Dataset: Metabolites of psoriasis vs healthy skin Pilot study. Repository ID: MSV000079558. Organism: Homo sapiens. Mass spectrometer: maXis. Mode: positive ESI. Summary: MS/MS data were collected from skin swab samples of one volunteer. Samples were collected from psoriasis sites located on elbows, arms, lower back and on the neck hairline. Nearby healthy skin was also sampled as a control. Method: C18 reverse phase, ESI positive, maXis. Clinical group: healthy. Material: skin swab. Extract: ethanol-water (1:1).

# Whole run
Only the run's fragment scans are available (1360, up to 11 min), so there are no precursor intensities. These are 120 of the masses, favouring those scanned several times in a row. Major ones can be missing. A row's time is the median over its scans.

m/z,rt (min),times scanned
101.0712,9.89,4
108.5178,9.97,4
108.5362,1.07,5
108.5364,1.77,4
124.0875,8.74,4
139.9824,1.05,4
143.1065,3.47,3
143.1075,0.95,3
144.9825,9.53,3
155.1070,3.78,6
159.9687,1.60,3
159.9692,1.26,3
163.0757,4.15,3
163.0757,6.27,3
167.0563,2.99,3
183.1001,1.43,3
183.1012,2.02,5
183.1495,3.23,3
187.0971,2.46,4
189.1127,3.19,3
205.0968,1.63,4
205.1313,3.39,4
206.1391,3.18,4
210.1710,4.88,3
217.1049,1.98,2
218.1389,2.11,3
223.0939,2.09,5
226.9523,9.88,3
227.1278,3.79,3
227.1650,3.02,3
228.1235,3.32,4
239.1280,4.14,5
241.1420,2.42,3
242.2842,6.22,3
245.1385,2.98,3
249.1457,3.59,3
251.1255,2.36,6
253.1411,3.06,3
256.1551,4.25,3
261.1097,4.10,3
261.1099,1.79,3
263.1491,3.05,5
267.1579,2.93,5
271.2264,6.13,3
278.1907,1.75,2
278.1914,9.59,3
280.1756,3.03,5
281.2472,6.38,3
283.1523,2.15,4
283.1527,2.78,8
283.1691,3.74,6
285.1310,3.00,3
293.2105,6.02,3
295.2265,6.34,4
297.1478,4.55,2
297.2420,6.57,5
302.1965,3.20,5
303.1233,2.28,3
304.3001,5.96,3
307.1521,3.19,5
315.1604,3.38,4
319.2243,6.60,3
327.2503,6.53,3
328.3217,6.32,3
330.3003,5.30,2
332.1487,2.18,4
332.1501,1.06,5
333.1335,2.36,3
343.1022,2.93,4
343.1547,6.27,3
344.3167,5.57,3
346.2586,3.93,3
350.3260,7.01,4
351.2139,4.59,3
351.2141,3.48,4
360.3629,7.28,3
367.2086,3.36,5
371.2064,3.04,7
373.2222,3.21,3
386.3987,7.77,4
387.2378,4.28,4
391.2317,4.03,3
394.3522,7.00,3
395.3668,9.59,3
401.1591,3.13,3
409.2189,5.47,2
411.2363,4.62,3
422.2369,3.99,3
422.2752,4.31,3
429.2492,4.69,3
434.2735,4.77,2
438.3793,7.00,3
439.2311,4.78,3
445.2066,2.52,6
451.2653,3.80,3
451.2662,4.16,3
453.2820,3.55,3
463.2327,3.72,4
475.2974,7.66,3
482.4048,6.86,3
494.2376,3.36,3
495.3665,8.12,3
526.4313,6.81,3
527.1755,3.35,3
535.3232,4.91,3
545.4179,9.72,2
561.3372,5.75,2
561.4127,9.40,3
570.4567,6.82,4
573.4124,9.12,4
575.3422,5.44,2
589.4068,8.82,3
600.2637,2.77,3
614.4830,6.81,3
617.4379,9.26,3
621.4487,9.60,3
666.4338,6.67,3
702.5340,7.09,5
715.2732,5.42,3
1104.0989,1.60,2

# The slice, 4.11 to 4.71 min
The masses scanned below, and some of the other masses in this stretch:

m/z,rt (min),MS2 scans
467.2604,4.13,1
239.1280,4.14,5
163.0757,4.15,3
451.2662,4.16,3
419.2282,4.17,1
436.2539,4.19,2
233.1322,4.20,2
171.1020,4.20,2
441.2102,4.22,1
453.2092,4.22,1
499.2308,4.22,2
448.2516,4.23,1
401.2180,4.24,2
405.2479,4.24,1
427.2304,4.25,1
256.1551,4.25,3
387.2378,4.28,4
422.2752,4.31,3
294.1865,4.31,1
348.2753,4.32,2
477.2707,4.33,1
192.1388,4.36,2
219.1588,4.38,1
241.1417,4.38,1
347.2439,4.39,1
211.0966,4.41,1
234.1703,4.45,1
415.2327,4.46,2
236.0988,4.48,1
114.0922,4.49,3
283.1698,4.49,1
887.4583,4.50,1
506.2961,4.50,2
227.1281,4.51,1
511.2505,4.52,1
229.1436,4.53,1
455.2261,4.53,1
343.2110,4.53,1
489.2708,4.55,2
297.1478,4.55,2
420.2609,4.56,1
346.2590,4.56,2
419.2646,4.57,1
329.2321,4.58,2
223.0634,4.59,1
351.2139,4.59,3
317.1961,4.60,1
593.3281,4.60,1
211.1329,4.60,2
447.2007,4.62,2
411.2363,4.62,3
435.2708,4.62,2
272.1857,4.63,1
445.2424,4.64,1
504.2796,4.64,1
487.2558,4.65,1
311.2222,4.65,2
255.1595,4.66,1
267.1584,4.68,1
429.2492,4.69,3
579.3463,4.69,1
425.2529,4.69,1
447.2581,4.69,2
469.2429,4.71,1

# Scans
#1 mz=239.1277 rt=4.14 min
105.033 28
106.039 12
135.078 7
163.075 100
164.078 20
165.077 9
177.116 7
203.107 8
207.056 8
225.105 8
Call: Likely formula C13H18O4 ([M+H]+, ion C13H19O4+). (p = 0.93). Class: Benzene and substituted derivatives. A better scan would help confirm this.
Assigned peaks: m/z 203.107 C13H15O2+; m/z 163.075 C10H11O2+; m/z 105.033 C7H5O+

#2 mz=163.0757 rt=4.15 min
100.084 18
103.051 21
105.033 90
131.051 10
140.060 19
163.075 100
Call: Likely formula C10H10O2 ([M+H]+, ion C10H11O2+). (p = 0.95).
Ranked candidates for C10H10O2 [M+H]+: Benzoylacetone, CC(=O)CC(=O)c1ccccc1 (25%); Allyl benzoate, C=CCOC(=O)c1ccccc1 (12%); not listed (63%)
Assigned peaks: m/z 163.075 C10H11O2+ (precursor); m/z 105.033 C7H5O+

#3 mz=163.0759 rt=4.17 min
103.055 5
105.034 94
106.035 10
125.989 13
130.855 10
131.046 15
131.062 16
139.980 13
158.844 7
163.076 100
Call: Likely formula C10H10O2 ([M+H]+, ion C10H11O2+). (p = 0.95).
Ranked candidates for C10H10O2 [M+H]+: Benzoylacetone, CC(=O)CC(=O)c1ccccc1 (39%); Allyl benzoate, C=CCOC(=O)c1ccccc1 (7%); [6-(2-methoxyethenyl)cyclohexa-2,4-dien-1-ylidene]methanone, COC=CC1C=CC=CC1=C=O (3%); not listed (51%)
Assigned peaks: m/z 163.076 C10H11O2+ (precursor); m/z 105.034 C7H5O+; m/z 103.055 C8H7+

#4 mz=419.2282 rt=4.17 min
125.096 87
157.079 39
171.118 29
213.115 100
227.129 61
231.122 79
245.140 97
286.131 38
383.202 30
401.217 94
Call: Best ion formula, uncertain: C20H35O9+. A better scan would help confirm this.

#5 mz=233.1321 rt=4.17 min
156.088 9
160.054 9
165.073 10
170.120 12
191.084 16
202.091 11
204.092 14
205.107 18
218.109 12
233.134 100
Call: Neutral losses: C3H6 to 191.084. Formula: undetermined. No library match.

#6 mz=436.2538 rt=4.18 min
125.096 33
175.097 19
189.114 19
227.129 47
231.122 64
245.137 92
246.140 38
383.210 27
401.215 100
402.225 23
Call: Neutral losses: H2O + NH3 to 401.215. Fragments with one fitting formula: 125.096 C8H13O+. Formula: undetermined. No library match.

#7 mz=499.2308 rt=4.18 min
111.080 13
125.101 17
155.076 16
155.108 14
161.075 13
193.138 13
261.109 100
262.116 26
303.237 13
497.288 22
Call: Comes out with scan 1, and the two masses fit one molecule, C13H18O4, as [M+H]+ there and [2M+Na]+ here. The ion is then C26H36NaO8+.

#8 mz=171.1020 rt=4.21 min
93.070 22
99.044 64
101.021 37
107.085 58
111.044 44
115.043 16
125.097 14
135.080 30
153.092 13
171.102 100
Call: Likely formula C9H14O3 ([M+H]+, ion C9H15O3+). A better scan would help confirm this. (p = 0.76).
Assigned peaks: m/z 171.102 C9H15O3+ (precursor); m/z 135.080 C9H11O+; m/z 125.097 C8H13O+; m/z 111.044 C6H7O2+; m/z 107.085 C8H11+; m/z 99.044 C5H7O2+; m/z 93.070 C7H9+

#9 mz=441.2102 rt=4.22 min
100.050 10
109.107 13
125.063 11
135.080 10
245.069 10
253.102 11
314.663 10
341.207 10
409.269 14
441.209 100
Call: Best ion formula, uncertain: C20H34NaO9+. This ion alone may not settle the call.

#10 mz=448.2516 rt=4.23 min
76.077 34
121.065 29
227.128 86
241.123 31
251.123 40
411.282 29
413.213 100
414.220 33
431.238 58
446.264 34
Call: Neutral losses: H2O + NH3 to 413.213. Fragments with one fitting formula: 121.065 C8H9O+. Formula: undetermined. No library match.

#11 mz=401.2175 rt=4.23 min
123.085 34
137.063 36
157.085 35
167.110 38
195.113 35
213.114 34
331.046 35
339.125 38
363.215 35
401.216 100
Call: Best ion formula, uncertain: C20H33O8+. Much of the strong signal is not assigned to this ion.

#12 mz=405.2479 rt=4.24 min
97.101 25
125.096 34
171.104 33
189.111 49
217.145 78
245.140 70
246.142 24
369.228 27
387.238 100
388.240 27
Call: Ion formula C20H37O8+; adduct and structure open. A better scan would help confirm this.

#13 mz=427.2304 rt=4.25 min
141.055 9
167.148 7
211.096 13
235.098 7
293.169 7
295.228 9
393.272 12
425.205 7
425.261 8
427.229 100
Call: Ion formula C20H36NaO8+; adduct and structure open. This ion alone may not settle the call.

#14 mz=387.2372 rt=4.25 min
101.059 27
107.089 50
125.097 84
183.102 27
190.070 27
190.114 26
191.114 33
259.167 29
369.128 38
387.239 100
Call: Best ion formula, uncertain: C20H35O7+. A better scan would help confirm this. Much of the strong signal is not assigned to this ion.

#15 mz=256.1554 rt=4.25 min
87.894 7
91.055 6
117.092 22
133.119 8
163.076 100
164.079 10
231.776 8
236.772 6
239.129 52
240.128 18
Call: Ion formula C13H22NO4+; adduct and structure open. A better scan would help confirm this. (p = 0.95).
Ranked candidates for C13H18O4 [M+NH4]+: 1-(2-hydroxypropoxy)propan-2-yl benzoate, CC(O)COCC(C)OC(=O)c1ccccc1 (18%); not listed (82%)
Assigned peaks: m/z 163.076 C10H11O2+; m/z 117.092 C6H13O2+; m/z 91.055 C7H7+

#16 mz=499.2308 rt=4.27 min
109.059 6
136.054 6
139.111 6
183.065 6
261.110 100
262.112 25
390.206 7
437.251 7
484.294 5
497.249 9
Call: Appears at about the same time as scan 1, and the two masses fit one molecule, C13H18O4, as [M+H]+ there and [2M+Na]+ here. The ion is then C26H36NaO8+.
Assigned peaks: m/z 261.110 C13H18NaO4+; m/z 183.065 C9H11O4+; m/z 139.111 C9H15O+

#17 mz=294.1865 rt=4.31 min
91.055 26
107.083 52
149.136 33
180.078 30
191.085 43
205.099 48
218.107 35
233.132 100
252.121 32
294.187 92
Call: Ion formula C20H24NO+; adduct and structure open. A better scan would help confirm this. Much of the strong signal is not assigned to this ion.

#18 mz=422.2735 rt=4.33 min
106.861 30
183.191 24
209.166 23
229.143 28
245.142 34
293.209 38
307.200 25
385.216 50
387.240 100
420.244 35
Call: Formula: undetermined. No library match.

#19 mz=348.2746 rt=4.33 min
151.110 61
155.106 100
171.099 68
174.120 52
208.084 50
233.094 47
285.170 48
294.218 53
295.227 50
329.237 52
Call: Best ion formula, uncertain: C18H38NO5+. Much of the strong signal is not assigned to this ion.

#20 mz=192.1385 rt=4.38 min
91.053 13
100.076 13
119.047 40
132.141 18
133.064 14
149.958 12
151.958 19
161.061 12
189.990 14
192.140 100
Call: Ion formula C12H18NO+; adduct and structure open.

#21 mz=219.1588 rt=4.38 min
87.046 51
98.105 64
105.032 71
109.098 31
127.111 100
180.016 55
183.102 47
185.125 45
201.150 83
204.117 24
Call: A weak lead: MG 8:0, C11H22O4, [M+H]+. Much of the strong signal is not assigned to this ion.

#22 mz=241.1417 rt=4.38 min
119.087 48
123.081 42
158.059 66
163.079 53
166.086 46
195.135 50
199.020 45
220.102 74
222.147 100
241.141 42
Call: Neutral losses: CH2O2 to 195.135. Formula: undetermined. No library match.

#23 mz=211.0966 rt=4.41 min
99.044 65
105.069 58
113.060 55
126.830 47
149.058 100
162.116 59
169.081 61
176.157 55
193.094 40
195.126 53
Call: Best ion formula, uncertain: C11H15O4+. This spectrum alone may not be enough to confirm it.

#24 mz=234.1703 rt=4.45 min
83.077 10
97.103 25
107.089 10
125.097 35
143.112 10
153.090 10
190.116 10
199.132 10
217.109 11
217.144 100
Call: Ion formula C11H24NO4+; adduct and structure open. A better scan would help confirm this.

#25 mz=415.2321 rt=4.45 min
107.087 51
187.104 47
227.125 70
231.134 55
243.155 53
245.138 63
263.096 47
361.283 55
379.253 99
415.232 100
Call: Best ion formula, uncertain: C21H35O8+. A better scan would help confirm this. Much of the strong signal is not assigned to this ion.

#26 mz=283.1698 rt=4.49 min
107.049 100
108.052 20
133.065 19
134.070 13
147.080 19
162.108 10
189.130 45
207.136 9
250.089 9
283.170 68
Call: Best ion formula, uncertain: C19H23O2+. (p = 0.86).
Assigned peaks: m/z 283.170 C19H23O2+ (precursor); m/z 147.080 C10H11O+; m/z 133.065 C9H9O+; m/z 107.049 C7H7O+

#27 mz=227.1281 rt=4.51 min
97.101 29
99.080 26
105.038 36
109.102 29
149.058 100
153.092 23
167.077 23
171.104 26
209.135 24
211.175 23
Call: Best ion formula, uncertain: C12H19O4+. This spectrum alone may not be enough to confirm it. Much of the strong signal is not assigned to this ion.

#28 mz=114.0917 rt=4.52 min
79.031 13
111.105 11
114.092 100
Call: Ion formula C6H12NO+; adduct and structure open. A better scan would help confirm this.

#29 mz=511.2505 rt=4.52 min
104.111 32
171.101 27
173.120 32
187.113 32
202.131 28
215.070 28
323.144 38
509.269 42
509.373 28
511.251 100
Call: Best ion formula, uncertain: C22H35N6O8+. This spectrum alone may not be enough to confirm it. (p = 0.72).
Assigned peaks: m/z 511.251 C22H35N6O8+ (precursor); m/z 215.070 C13H11O3+; m/z 173.120 C12H15N+•; m/z 171.101 C9H15O3+

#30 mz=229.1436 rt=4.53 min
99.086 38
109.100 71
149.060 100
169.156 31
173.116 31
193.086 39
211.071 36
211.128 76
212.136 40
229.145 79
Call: Formula: undetermined. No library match.

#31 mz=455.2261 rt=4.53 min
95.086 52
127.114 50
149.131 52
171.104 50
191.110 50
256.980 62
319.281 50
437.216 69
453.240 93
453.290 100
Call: Best ion formula, uncertain: C21H36NaO9+. This ion alone may not settle the call. Much of the strong signal is not assigned to this ion.

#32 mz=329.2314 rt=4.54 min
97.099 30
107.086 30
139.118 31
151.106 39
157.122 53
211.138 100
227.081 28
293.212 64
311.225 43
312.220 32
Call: Best ion formula, uncertain: C18H33O5+. A better scan would help confirm this. Much of the strong signal is not assigned to this ion.

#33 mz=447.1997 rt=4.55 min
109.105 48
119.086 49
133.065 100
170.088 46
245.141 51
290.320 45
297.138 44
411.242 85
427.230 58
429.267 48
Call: Best ion formula, uncertain: C24H31O8+. A better scan would help confirm this. Much of the strong signal is not assigned to this ion.

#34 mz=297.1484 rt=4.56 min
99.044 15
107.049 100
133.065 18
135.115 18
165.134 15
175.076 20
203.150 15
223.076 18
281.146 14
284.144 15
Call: Ion formula C19H21O3+; adduct and structure open. Much of the strong signal is not assigned to this ion.

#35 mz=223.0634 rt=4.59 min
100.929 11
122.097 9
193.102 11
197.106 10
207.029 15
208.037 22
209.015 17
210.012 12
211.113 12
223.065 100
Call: Fragments with one fitting formula: 122.097 C8H12N+. Formula: undetermined. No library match.

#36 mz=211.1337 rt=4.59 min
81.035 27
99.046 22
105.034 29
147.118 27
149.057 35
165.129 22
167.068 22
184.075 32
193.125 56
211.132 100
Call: Neutral losses: CH2O2 to 165.129, CH2O2 + H2O to 147.118. Formula: undetermined. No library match.

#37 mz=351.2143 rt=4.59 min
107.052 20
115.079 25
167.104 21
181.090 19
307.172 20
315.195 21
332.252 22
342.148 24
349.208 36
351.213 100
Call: Best ion formula, uncertain: C18H32NaO5+. This ion alone may not settle the call. Much of the strong signal is not assigned to this ion.

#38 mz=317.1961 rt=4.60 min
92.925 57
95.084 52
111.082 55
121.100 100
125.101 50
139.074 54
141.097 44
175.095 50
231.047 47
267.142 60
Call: Best ion formula, uncertain: C16H29O6+. This spectrum alone may not be enough to confirm it. Much of the strong signal is not assigned to this ion.

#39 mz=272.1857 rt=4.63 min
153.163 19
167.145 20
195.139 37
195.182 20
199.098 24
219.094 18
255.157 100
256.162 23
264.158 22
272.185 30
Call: Best ion formula, uncertain: C14H26NO4+.

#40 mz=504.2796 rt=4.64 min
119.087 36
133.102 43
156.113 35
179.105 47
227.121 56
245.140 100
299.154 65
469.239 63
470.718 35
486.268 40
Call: Neutral losses: H2O to 486.268. Fragments with one fitting formula: 156.113 C7H14N3O+. Formula: undetermined. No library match.

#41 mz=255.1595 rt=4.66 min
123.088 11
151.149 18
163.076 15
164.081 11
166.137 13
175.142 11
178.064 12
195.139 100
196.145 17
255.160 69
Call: Best ion formula, uncertain: C14H23O4+. (p = 0.59).
Assigned peaks: m/z 255.160 C14H23O4+ (precursor); m/z 195.139 C12H19O2+; m/z 151.149 C11H19+

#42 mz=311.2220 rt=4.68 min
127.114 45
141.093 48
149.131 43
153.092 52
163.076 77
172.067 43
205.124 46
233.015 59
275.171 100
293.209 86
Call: Best ion formula, uncertain: C18H31O4+. Much of the strong signal is not assigned to this ion.

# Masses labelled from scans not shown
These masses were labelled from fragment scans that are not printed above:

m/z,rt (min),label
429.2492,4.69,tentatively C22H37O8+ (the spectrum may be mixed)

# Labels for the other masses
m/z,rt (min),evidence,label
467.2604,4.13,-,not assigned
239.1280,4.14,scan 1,probably C13H18O4 [M+H]+
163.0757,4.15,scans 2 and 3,probably C10H10O2 [M+H]+
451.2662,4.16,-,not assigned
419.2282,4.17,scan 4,tentatively C20H35O9+
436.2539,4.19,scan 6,not assigned
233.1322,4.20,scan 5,not assigned
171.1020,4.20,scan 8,probably C9H14O3 [M+H]+
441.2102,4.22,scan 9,tentatively C20H34NaO9+
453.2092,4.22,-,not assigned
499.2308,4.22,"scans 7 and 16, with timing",probably [2M+Na]+ of the molecule that gives 239.1280 (C13H18O4)
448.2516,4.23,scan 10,not assigned
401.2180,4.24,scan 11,tentatively C20H33O8+ (the spectrum may be mixed)
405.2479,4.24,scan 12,probably C20H37O8+
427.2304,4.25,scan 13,probably C20H36NaO8+
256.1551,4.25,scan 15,probably C13H22NO4+
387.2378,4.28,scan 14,tentatively C20H35O7+ (the spectrum may be mixed)
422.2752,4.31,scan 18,not assigned
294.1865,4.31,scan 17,probably C20H24NO+ (the spectrum may be mixed)
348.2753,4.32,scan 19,tentatively C18H38NO5+ (the spectrum may be mixed)
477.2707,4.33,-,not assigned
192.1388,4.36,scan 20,probably C12H18NO+
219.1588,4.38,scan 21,"tentatively MG 8:0, C11H22O4 [M+H]+ (the spectrum may be mixed)"
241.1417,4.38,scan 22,not assigned
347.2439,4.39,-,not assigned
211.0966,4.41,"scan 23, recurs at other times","tentatively C11H15O4+ (perhaps background, or a peak's tail)"
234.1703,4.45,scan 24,probably C11H24NO4+
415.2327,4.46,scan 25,tentatively C21H35O8+ (the spectrum may be mixed)
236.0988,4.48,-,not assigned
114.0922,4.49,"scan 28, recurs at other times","probably C6H12NO+ (perhaps background, or a peak's tail)"
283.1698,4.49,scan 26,tentatively C19H23O2+
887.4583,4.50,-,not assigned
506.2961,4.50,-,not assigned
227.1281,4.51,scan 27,tentatively C12H19O4+ (the spectrum may be mixed)
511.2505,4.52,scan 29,tentatively C22H35N6O8+
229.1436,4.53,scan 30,not assigned
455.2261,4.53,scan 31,tentatively C21H36NaO9+ (the spectrum may be mixed)
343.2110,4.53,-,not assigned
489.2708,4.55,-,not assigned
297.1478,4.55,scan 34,probably C19H21O3+ (the spectrum may be mixed)
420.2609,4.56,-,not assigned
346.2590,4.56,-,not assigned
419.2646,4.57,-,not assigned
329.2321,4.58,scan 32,tentatively C18H33O5+ (the spectrum may be mixed)
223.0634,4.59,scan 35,not assigned
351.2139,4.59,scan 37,tentatively C18H32NaO5+ (the spectrum may be mixed)
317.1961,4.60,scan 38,tentatively C16H29O6+ (the spectrum may be mixed)
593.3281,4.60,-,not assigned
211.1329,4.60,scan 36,not assigned
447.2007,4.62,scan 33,tentatively C24H31O8+ (the spectrum may be mixed)
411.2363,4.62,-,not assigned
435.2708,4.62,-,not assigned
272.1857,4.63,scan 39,tentatively C14H26NO4+
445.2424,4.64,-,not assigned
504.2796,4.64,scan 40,not assigned
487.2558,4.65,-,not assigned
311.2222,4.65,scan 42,tentatively C18H31O4+ (the spectrum may be mixed)
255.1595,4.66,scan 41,tentatively C14H23O4+
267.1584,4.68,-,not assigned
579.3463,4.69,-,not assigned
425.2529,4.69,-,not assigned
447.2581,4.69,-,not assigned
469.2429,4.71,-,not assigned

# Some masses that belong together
- At 4.14 min, 2 masses probably come from one molecule, C13H18O4: 239.1280 [M+H]+ and 499.2308 [2M+Na]+.